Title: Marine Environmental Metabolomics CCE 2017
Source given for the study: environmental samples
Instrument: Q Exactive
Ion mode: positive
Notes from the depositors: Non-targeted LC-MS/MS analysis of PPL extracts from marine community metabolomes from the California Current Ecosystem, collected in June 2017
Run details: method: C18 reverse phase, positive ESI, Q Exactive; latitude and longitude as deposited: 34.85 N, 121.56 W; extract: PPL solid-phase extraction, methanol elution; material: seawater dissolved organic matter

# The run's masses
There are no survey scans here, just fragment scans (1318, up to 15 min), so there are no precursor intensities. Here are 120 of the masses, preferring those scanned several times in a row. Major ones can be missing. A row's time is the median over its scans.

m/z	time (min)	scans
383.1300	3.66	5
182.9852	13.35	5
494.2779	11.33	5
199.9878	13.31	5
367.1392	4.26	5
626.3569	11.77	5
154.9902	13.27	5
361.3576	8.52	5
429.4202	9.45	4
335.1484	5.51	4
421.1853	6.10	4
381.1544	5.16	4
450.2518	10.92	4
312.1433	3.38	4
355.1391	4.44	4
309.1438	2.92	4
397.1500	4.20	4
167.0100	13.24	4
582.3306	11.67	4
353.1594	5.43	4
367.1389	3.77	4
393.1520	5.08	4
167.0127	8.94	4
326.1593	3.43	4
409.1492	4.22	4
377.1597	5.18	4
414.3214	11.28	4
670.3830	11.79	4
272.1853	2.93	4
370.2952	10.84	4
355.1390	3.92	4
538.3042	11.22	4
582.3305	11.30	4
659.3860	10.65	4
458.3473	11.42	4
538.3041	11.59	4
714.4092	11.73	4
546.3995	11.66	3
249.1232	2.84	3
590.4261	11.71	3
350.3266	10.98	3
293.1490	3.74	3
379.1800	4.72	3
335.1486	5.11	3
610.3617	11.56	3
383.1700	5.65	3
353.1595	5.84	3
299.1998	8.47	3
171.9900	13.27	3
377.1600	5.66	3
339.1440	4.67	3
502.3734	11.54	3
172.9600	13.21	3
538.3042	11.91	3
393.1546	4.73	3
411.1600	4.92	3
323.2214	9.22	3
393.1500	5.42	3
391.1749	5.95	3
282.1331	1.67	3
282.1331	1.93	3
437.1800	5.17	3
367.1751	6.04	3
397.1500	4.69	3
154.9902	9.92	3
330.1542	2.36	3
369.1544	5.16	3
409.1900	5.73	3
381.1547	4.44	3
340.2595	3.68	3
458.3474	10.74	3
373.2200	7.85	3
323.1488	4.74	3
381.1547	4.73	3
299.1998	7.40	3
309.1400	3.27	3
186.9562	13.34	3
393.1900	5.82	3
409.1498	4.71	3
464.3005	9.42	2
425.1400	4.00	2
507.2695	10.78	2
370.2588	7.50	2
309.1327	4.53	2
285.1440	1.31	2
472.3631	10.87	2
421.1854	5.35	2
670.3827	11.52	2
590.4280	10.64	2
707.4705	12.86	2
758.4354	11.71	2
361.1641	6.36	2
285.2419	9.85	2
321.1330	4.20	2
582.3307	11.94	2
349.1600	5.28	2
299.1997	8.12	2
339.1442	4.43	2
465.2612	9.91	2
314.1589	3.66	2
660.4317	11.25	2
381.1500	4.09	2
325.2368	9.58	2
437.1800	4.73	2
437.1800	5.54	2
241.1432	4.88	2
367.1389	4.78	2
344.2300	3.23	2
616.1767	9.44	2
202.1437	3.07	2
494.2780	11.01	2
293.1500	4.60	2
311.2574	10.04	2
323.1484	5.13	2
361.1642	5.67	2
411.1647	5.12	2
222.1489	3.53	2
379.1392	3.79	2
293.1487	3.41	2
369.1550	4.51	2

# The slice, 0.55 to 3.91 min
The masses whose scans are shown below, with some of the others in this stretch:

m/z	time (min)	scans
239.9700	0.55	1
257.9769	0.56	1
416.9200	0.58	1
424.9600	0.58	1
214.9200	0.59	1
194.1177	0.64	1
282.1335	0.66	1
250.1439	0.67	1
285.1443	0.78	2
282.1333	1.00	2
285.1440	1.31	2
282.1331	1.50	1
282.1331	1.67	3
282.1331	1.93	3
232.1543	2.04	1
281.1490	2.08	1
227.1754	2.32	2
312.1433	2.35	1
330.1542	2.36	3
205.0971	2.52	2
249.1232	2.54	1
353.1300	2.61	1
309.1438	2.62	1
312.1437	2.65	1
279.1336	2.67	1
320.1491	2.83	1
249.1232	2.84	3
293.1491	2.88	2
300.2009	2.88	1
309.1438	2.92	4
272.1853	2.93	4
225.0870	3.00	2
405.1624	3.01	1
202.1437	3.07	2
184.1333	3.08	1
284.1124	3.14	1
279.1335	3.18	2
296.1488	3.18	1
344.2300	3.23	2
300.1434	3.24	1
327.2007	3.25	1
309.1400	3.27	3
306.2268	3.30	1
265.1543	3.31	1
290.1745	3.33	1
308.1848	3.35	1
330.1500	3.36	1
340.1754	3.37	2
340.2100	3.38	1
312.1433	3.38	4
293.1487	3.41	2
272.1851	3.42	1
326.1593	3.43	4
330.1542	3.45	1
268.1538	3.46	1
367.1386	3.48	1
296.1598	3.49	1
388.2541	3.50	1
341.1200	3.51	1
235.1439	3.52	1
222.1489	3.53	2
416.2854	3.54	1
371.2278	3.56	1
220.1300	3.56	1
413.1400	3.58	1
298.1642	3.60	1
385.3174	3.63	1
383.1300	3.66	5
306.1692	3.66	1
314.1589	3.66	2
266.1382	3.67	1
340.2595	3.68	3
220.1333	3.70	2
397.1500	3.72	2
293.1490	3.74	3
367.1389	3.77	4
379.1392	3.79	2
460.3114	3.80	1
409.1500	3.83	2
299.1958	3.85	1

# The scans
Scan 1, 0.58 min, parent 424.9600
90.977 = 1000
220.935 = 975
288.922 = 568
Likely inorganic or metal-containing ion.

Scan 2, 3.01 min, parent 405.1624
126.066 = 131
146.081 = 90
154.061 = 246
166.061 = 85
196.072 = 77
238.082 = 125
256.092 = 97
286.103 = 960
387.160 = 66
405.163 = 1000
Small ions: 154.061 C6H8N3O2+, 146.081 C6H12NO3+, 126.066 C5H8N3O+.

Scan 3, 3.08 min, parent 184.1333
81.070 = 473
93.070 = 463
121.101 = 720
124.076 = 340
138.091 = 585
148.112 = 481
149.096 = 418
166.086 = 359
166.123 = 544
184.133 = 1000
Composition C10H18NO2+; not identified further.
Annotated peaks: 184.133 = C10H18NO2+ (precursor); 166.123 = C10H16NO+ loss of H2O; 149.096 = C10H13O+ loss of H2O + NH3; 148.112 = C10H14N+ loss of 2 H2O; 138.091 = C8H12NO+ loss of C2H6O; 124.076 = C7H10NO+ loss of C3H8O; 121.101 = C9H13+ loss of CH5NO2; 93.070 = C7H9+ loss of C3H9NO2; 81.070 = C6H9+ loss of C4H9NO2

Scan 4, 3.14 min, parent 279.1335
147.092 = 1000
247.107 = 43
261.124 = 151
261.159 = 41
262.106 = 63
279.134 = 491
[M+H]+ of C14H18N2O4, probably alpha-ribazole, Cc1cc2ncn(C3OC(CO)C(O)C3O)c2cc1C. Likely class: Nucleoside and nucleotide analogues.
Annotated peaks: 279.134 = C14H19N2O4+ (precursor); 261.124 = C14H17N2O3+ loss of H2O; 247.107 = C13H15N2O3+ loss of CH4O; 147.092 = C9H11N2+ loss of C5H8O4
Possible structures for C14H18N2O4 [M+H]+ (probability): alpha-ribazole, Cc1cc2ncn(C3OC(CO)C(O)C3O)c2cc1C (0.79); not listed (0.21)

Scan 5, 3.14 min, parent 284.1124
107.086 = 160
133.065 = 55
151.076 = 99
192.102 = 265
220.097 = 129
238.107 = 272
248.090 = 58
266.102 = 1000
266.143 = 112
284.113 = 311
C13H18NO6+; most likely C13H17NO6 as [M+H]+. No structure assigned.
Annotated peaks: 284.113 = C13H18NO6+ (precursor); 266.102 = C13H16NO5+ loss of H2O; 238.107 = C12H16NO4+ loss of CH2O2; 220.097 = C12H14NO3+ loss of CH2O2 + H2O; 192.102 = C11H14NO2+ loss of C2H4O4; 151.076 = C9H11O2+ loss of C4H7NO4; 133.065 = C9H9O+ loss of C4H9NO5; 107.086 = C8H11+ loss of C5H7NO6

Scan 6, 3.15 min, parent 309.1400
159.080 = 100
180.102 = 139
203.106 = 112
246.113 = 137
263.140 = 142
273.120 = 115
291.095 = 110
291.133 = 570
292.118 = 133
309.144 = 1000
Precursor loses 2 H2O to 273.120.

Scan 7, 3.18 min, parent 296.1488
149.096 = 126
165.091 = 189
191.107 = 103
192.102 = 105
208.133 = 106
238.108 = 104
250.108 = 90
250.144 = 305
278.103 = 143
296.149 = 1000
C15H22NO5+; most likely C15H21NO5 as [M+H]+. No structure assigned.
Annotated peaks: 296.149 = C15H22NO5+ (precursor); 250.144 = C14H20NO3+ loss of CH2O2; 250.108 = C13H16NO4+ loss of C2H6O; 238.108 = C12H16NO4+ loss of C3H6O; 208.133 = C12H18NO2+ loss of C3H4O3; 192.102 = C11H14NO2+ loss of C4H8O3; 191.107 = C12H15O2+ loss of C3H7NO3; 165.091 = C10H13O2+ loss of C5H9NO3; 149.096 = C10H13O+ loss of C5H9NO4

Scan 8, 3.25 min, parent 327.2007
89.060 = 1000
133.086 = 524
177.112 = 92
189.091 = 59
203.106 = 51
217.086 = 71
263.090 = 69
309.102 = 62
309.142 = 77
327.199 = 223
Tentatively heptaethylene glycol, OCCOCCOCCOCCOCCOCCOCCO or a related isomer (C14H30O8, [M+H]+).
Annotated peaks: 327.199 = C14H31O8+ (precursor); 177.112 = C8H17O4+ loss of C6H14O4; 133.086 = C6H13O3+ loss of C8H18O5; 89.060 = C4H9O2+
Possible structures for C14H30O8 [M+H]+ (probability): heptaethylene glycol, OCCOCCOCCOCCOCCOCCOCCO (0.14); not listed (0.86)

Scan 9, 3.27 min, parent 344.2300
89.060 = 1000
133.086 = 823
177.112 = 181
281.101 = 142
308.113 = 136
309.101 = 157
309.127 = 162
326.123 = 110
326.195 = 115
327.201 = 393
Small ions: 133.086 C6H13O3+, 89.060 C4H9O2+.

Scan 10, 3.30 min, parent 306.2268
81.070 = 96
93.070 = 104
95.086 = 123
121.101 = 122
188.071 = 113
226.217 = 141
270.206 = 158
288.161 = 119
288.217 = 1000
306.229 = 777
C15H32NO5+; most likely C15H31NO5 as [M+H]+. No structure assigned.
Annotated peaks: 306.229 = C15H32NO5+ (precursor); 288.217 = C15H30NO4+ loss of H2O; 270.206 = C15H28NO3+ loss of 2 H2O; 226.217 = C14H28NO+ loss of CH4O4; 121.101 = C9H13+; 95.086 = C7H11+; 93.070 = C7H9+; 81.070 = C6H9+

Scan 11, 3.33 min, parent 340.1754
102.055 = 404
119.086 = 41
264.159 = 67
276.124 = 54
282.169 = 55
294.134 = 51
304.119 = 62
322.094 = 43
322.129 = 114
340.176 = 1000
Precursor loses C2H6O to 294.134. Ranked ion formulas (unconfirmed): C17H26NO6+, score 0.84. If right, neutral C17H25NO6, [M+H]+. If C17H26NO6+: fragments: 294.134 C15H20NO5+, 282.169 C15H24NO4+, 276.124 C15H18NO4+, 264.159 C15H22NO3+, 119.086 C9H11+, 102.055 C4H8NO2+.

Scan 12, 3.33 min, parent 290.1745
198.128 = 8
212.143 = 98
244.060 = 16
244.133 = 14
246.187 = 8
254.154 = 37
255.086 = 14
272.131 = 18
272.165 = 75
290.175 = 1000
Tentative composition C17H24NO3+.
Annotated peaks: 290.175 = C17H24NO3+ (precursor); 272.165 = C17H22NO2+ loss of H2O; 254.154 = C17H20NO+ loss of 2 H2O; 244.133 = C15H18NO2+ loss of C2H6O; 212.143 = C15H18N+ loss of C2H6O3; 198.128 = C14H16N+ loss of C3H8O3

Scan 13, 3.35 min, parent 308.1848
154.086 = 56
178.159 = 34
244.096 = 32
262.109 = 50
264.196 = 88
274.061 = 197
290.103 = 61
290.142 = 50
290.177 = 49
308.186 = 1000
Tentative composition C17H26NO4+. This scan alone may not settle the call.

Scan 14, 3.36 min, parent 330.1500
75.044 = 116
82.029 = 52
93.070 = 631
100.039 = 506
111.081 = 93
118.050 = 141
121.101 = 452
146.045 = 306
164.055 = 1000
Small ions: 121.101 C9H13+, 118.050 C4H8NO3+, 111.081 C7H11O+, 100.039 C4H6NO2+, 93.070 C7H9+, 82.029 C4H4NO+, 75.044 C3H7O2+.

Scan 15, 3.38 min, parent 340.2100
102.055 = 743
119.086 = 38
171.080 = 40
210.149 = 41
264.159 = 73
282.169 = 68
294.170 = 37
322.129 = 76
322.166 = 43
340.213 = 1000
Small ions: 119.086 C9H11+, 102.055 C4H8NO2+.

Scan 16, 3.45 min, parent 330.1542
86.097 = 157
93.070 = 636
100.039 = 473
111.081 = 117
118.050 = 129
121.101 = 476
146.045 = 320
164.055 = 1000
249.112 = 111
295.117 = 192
Composition C15H24NO7+; not identified further.
Annotated peaks: 295.117 = C15H19O6+ loss of H2O + NH3; 249.112 = C14H17O4+; 164.055 = C5H10NO5+ loss of C10H14O2; 146.045 = C5H8NO4+ loss of C10H16O3; 121.101 = C9H13+; 118.050 = C4H8NO3+; 111.081 = C7H11O+; 100.039 = C4H6NO2+; 93.070 = C7H9+; 86.097 = C5H12N+

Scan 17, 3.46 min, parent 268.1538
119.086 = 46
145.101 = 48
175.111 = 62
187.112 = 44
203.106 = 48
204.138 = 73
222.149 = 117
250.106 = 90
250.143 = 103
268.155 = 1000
Tentative composition C14H22NO4+.
Annotated peaks: 268.155 = C14H22NO4+ (precursor); 250.143 = C14H20NO3+ loss of H2O; 222.149 = C13H20NO2+ loss of CH2O2; 204.138 = C13H18NO+ loss of CH2O2 + H2O; 203.106 = C13H15O2+; 187.112 = C13H15O+; 175.111 = C12H15O+ loss of C2H7NO3; 145.101 = C11H13+ loss of C3H9NO4; 119.086 = C9H11+ loss of C5H11NO4

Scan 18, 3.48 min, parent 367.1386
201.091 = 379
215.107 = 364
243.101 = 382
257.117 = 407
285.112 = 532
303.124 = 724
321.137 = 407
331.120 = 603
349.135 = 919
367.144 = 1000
No confident match or formula.

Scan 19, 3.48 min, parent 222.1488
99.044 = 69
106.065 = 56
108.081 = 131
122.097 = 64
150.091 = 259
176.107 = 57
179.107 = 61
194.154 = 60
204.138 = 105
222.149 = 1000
Composition C13H20NO2+; not identified further.
Annotated peaks: 222.149 = C13H20NO2+ (precursor); 204.138 = C13H18NO+ loss of H2O; 194.154 = C12H20NO+ loss of CO; 179.107 = C11H15O2+ loss of C2H5N; 176.107 = C11H14NO+ loss of C2H6O; 150.091 = C9H12NO+ loss of C4H8O; 122.097 = C8H12N+ loss of C5H8O2; 108.081 = C7H10N+ loss of C6H10O2; 106.065 = C7H8N+ loss of C6H12O2; 99.044 = C5H7O2+ loss of C8H13N

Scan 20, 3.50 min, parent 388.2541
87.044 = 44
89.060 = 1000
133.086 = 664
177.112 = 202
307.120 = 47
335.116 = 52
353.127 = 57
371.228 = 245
[M+NH4]+ of C16H34O9, probably Octaethylene glycol, OCCOCCOCCOCCOCCOCCOCCOCCO. Likely class: Organooxygen compounds.
Annotated peaks: 371.228 = C16H35O9+ loss of NH3; 177.112 = C8H17O4+; 133.086 = C6H13O3+; 89.060 = C4H9O2+; 87.044 = C4H7O2+
Possible structures for C16H34O9 [M+NH4]+ (probability): Octaethylene glycol, OCCOCCOCCOCCOCCOCCOCCOCCO (0.89); not listed (0.11)

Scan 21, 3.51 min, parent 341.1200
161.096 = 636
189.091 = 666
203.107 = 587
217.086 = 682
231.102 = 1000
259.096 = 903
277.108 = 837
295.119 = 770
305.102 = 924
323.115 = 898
Likely calcium adduct ion: CaC14H25N2O3S+.

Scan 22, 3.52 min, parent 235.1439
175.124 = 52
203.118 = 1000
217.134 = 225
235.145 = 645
C13H19N2O2+; most likely C13H18N2O2 as [M+H]+. No structure assigned.
Annotated peaks: 235.145 = C13H19N2O2+ (precursor); 217.134 = C13H17N2O+ loss of H2O; 203.118 = C12H15N2O+ loss of CH4O; 175.124 = C11H15N2+ loss of C2H4O2

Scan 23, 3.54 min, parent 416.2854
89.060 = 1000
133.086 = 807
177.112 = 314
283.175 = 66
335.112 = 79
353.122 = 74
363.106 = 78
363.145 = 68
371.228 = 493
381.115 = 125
C18H42NO9+; most likely C18H38O9 as [M+NH4]+. No structure assigned. Likely class: Organooxygen compounds.
Annotated peaks: 371.228 = C16H35O9+ loss of C2H7N; 283.175 = C12H27O7+ loss of C6H15NO2; 177.112 = C8H17O4+; 133.086 = C6H13O3+; 89.060 = C4H9O2+

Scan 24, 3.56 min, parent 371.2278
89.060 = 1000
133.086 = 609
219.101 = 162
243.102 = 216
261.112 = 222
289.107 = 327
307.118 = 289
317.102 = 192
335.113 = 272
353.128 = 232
Elutes with scan 20, and together they fit one molecule, C16H34O9, as [M+NH4]+ there and [M+H]+ here. Likely Octaethylene glycol, OCCOCCOCCOCCOCCOCCOCCOCCO or a close isomer (C16H34O9, [M+H]+). Much of the strong signal is not assigned to this ion.

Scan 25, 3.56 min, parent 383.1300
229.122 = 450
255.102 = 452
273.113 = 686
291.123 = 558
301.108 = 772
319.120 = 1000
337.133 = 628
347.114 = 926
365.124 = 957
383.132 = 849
Likely calcium adduct ion: CaC18H28O4Cl+.

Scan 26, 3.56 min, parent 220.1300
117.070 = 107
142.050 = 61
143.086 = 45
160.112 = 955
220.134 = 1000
Unknown.

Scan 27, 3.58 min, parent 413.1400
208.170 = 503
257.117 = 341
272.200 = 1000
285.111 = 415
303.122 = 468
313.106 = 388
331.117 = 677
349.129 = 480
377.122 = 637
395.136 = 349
Likely calcium adduct ion: CaC14H31NO8S+.

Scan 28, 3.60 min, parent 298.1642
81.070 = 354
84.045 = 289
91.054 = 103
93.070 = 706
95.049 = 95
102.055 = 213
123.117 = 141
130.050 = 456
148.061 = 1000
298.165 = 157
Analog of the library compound (CC(=CCNC(CCC(=O)O)C(=O)O)CCC=C(C)C(=O)O); mass difference -15.9949, -O. (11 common, 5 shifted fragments) Likely C15H23NO5, observed as [M+H]+. Most simply one oxygen fewer (a deoxy form), position undetermined. The scaffold is a hypothesis.
Annotated peaks: 298.165 = C15H24NO5+ (precursor); 148.061 = C5H10NO4+ loss of C10H14O; 130.050 = C5H8NO3+ loss of C10H16O2; 123.117 = C9H15+ loss of C6H9NO5; 102.055 = C4H8NO2+ loss of C11H16O3; 95.049 = C6H7O+; 93.070 = C7H9+; 91.054 = C7H7+; 84.045 = C4H6NO+; 81.070 = C6H9+

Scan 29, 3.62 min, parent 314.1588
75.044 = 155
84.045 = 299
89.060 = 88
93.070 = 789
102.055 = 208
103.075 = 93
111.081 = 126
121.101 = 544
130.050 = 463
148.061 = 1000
[M+H]+ of C15H23NO6; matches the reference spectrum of CC(=CCNC(CCC(=O)O)C(=O)O)CCC=C(C)C(=O)O.
Annotated peaks: 148.061 = C5H10NO4+ loss of C10H14O2; 130.050 = C5H8NO3+ loss of C10H16O3; 121.101 = C9H13+ loss of C6H11NO6; 111.081 = C7H11O+; 102.055 = C4H8NO2+; 93.070 = C7H9+; 84.045 = C4H6NO+; 75.044 = C3H7O2+

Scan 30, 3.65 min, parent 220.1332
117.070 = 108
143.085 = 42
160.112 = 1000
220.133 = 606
Composition C13H18NO2+; not identified further.
Annotated peaks: 220.133 = C13H18NO2+ (precursor); 160.112 = C11H14N+ loss of C2H4O2; 143.085 = C11H11+ loss of C2H7NO2; 117.070 = C9H9+ loss of C4H9NO2

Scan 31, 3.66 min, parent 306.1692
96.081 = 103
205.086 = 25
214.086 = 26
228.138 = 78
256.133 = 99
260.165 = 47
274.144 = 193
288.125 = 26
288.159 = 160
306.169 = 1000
C17H24NO4+; most likely C17H23NO4 as [M+H]+. No structure assigned.
Annotated peaks: 306.169 = C17H24NO4+ (precursor); 288.159 = C17H22NO3+ loss of H2O; 274.144 = C16H20NO3+ loss of CH4O; 260.165 = C16H22NO2+ loss of CH2O2; 256.133 = C16H18NO2+; 228.138 = C15H18NO+ loss of C2H6O3; 205.086 = C12H13O3+ loss of C5H11NO; 96.081 = C6H10N+

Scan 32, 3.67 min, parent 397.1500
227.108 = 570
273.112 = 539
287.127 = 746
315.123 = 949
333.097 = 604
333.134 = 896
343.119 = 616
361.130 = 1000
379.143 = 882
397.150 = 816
C19H25O9+; most likely C19H24O9 as [M+H]+. No structure assigned.
Annotated peaks: 397.150 = C19H25O9+ (precursor); 361.130 = C19H21O7+ loss of 2 H2O; 343.119 = C19H19O6+ loss of 3 H2O; 333.134 = C18H21O6+ loss of CH2O2 + H2O; 333.097 = C17H17O7+; 315.123 = C18H19O5+; 287.127 = C17H19O4+ loss of C2H6O5; 273.112 = C16H17O4+ loss of C3H8O5; 227.108 = C15H15O2+ loss of C4H10O7

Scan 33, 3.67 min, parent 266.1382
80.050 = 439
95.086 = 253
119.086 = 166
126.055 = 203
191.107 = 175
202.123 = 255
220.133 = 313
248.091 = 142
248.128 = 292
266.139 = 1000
Composition C14H20NO4+; not identified further.
Annotated peaks: 266.139 = C14H20NO4+ (precursor); 248.128 = C14H18NO3+ loss of H2O; 220.133 = C13H18NO2+ loss of CH2O2; 202.123 = C13H16NO+ loss of CH2O2 + H2O; 191.107 = C12H15O2+ loss of C2H5NO2; 126.055 = C6H8NO2+ loss of C8H12O2; 119.086 = C9H11+ loss of C5H9NO4; 95.086 = C7H11+ loss of C7H9NO4; 80.050 = C5H6N+ loss of C9H14O4

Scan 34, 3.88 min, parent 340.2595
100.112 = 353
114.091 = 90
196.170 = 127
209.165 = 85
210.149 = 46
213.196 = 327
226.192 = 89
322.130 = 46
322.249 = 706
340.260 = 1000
C18H34N3O3+; most likely C18H33N3O3 as [M+H]+. No structure assigned. Likely class: Lactams.
Annotated peaks: 340.260 = C18H34N3O3+ (precursor); 322.249 = C18H32N3O2+ loss of H2O; 226.192 = C12H24N3O+ loss of C6H10O2; 213.196 = C12H25N2O+ loss of C6H9NO2; 210.149 = C12H20NO2+ loss of C6H14N2O; 209.165 = C12H21N2O+ loss of C6H13NO2; 196.170 = C12H22NO+ loss of C6H12N2O2; 114.091 = C6H12NO+; 100.112 = C6H14N+
Possible structures for C18H33N3O3 [M+H]+ (probability): O=C1CCCCCNC(=O)CCCCC(=O)NCCCCCCN1 (in silico) (0.17); O=C1CCCCCNC(=O)CCCCCNC(=O)CCCCCN1 (0.12); not listed (0.71)

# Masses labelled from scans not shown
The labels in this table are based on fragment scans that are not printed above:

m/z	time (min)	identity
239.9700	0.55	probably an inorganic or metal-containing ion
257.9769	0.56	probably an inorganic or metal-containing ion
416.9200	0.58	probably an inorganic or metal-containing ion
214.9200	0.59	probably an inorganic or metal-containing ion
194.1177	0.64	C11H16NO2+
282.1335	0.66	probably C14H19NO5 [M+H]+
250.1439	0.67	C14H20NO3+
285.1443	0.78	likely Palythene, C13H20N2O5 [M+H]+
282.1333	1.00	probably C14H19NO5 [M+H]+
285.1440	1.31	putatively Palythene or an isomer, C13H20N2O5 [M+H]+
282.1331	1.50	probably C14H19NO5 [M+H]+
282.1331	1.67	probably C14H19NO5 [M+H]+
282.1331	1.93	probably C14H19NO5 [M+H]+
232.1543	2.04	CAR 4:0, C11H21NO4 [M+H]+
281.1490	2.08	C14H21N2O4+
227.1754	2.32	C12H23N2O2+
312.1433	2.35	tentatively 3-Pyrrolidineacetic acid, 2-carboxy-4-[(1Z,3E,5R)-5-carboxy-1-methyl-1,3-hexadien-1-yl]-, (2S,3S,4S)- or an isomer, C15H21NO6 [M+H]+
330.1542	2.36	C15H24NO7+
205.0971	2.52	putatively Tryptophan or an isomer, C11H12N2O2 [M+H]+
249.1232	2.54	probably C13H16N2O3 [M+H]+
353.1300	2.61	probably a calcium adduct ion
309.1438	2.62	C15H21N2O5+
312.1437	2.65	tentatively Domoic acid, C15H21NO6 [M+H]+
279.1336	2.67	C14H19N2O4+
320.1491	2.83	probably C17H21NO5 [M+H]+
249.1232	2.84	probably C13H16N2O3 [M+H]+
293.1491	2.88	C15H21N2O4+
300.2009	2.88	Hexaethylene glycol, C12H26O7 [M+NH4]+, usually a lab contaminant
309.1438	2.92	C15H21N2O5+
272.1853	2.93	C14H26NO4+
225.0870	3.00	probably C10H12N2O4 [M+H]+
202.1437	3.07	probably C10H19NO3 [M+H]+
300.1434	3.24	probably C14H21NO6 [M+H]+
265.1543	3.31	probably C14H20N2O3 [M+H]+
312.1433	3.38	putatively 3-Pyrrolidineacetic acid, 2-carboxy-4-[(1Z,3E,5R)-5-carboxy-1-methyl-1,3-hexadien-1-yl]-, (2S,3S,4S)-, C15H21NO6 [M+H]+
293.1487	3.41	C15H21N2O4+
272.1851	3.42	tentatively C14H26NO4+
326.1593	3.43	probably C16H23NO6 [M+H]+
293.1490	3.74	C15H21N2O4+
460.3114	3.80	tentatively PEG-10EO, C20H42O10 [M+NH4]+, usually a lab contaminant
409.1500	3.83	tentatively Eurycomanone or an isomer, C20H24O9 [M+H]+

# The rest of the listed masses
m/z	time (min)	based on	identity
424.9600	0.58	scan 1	probably an inorganic or metal-containing ion
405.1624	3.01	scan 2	not assigned
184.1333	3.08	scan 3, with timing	probably [M+H-H2O]+ of the molecule that gives 202.1437 (C10H19NO3)
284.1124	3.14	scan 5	probably C13H17NO6 [M+H]+
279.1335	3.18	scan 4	likely alpha-ribazole, C14H18N2O4 [M+H]+
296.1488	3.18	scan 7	probably C15H21NO5 [M+H]+
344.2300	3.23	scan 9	not assigned
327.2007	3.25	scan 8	tentatively heptaethylene glycol or an isomer, C14H30O8 [M+H]+, usually a lab contaminant
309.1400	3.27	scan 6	not assigned
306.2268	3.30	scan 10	probably C15H31NO5 [M+H]+
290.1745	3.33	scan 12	tentatively C17H24NO3+
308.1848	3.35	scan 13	tentatively C17H26NO4+
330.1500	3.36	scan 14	not assigned
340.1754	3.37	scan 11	not assigned
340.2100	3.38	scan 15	not assigned
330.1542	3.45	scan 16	C15H24NO7+
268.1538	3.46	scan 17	tentatively C14H22NO4+
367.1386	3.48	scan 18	not assigned
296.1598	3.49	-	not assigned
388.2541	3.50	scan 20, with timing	probably [M+NH4]+ of the molecule that gives 371.2278 (likely Octaethylene glycol or an isomer), usually a lab contaminant
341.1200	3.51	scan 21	probably a calcium adduct ion
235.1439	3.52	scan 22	probably C13H18N2O2 [M+H]+
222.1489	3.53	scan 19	C13H20NO2+
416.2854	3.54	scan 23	probably C18H38O9 [M+NH4]+, in a PEG-type series, so probably a contaminant
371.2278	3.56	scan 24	likely Octaethylene glycol or an isomer, C16H34O9 [M+H]+ (the spectrum may be mixed), usually a lab contaminant
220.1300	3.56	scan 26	not assigned
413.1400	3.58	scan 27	probably a calcium adduct ion
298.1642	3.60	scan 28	probably C15H23NO5 [M+H]+
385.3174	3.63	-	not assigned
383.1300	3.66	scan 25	probably a calcium adduct ion
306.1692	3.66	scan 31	probably C17H23NO4 [M+H]+
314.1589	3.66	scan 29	putatively CC(=CCNC(CCC(=O)O)C(=O)O)CCC=C(C)C(=O)O, C15H23NO6 [M+H]+
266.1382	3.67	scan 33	C14H20NO4+
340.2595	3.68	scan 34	probably C18H33N3O3 [M+H]+
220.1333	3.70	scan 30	C13H18NO2+
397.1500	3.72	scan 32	probably C19H24O9 [M+H]+
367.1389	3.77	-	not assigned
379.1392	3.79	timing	probably [M+H-H2O]+ of the molecule that gives 397.1500 (C19H24O9)
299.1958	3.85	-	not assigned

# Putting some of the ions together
- At 3.07 min, 2 masses probably come from one molecule, C10H19NO3: 202.1437 [M+H]+ and 184.1333 [M+H-H2O]+.
- At 3.56 min, 2 masses probably come from one molecule, likely Octaethylene glycol or an isomer (C16H34O9), usually a lab contaminant: 371.2278 [M+H]+ and 388.2541 [M+NH4]+.
- At 3.72 min, 2 masses probably come from one molecule, C19H24O9: 397.1500 [M+H]+ and 379.1392 [M+H-H2O]+.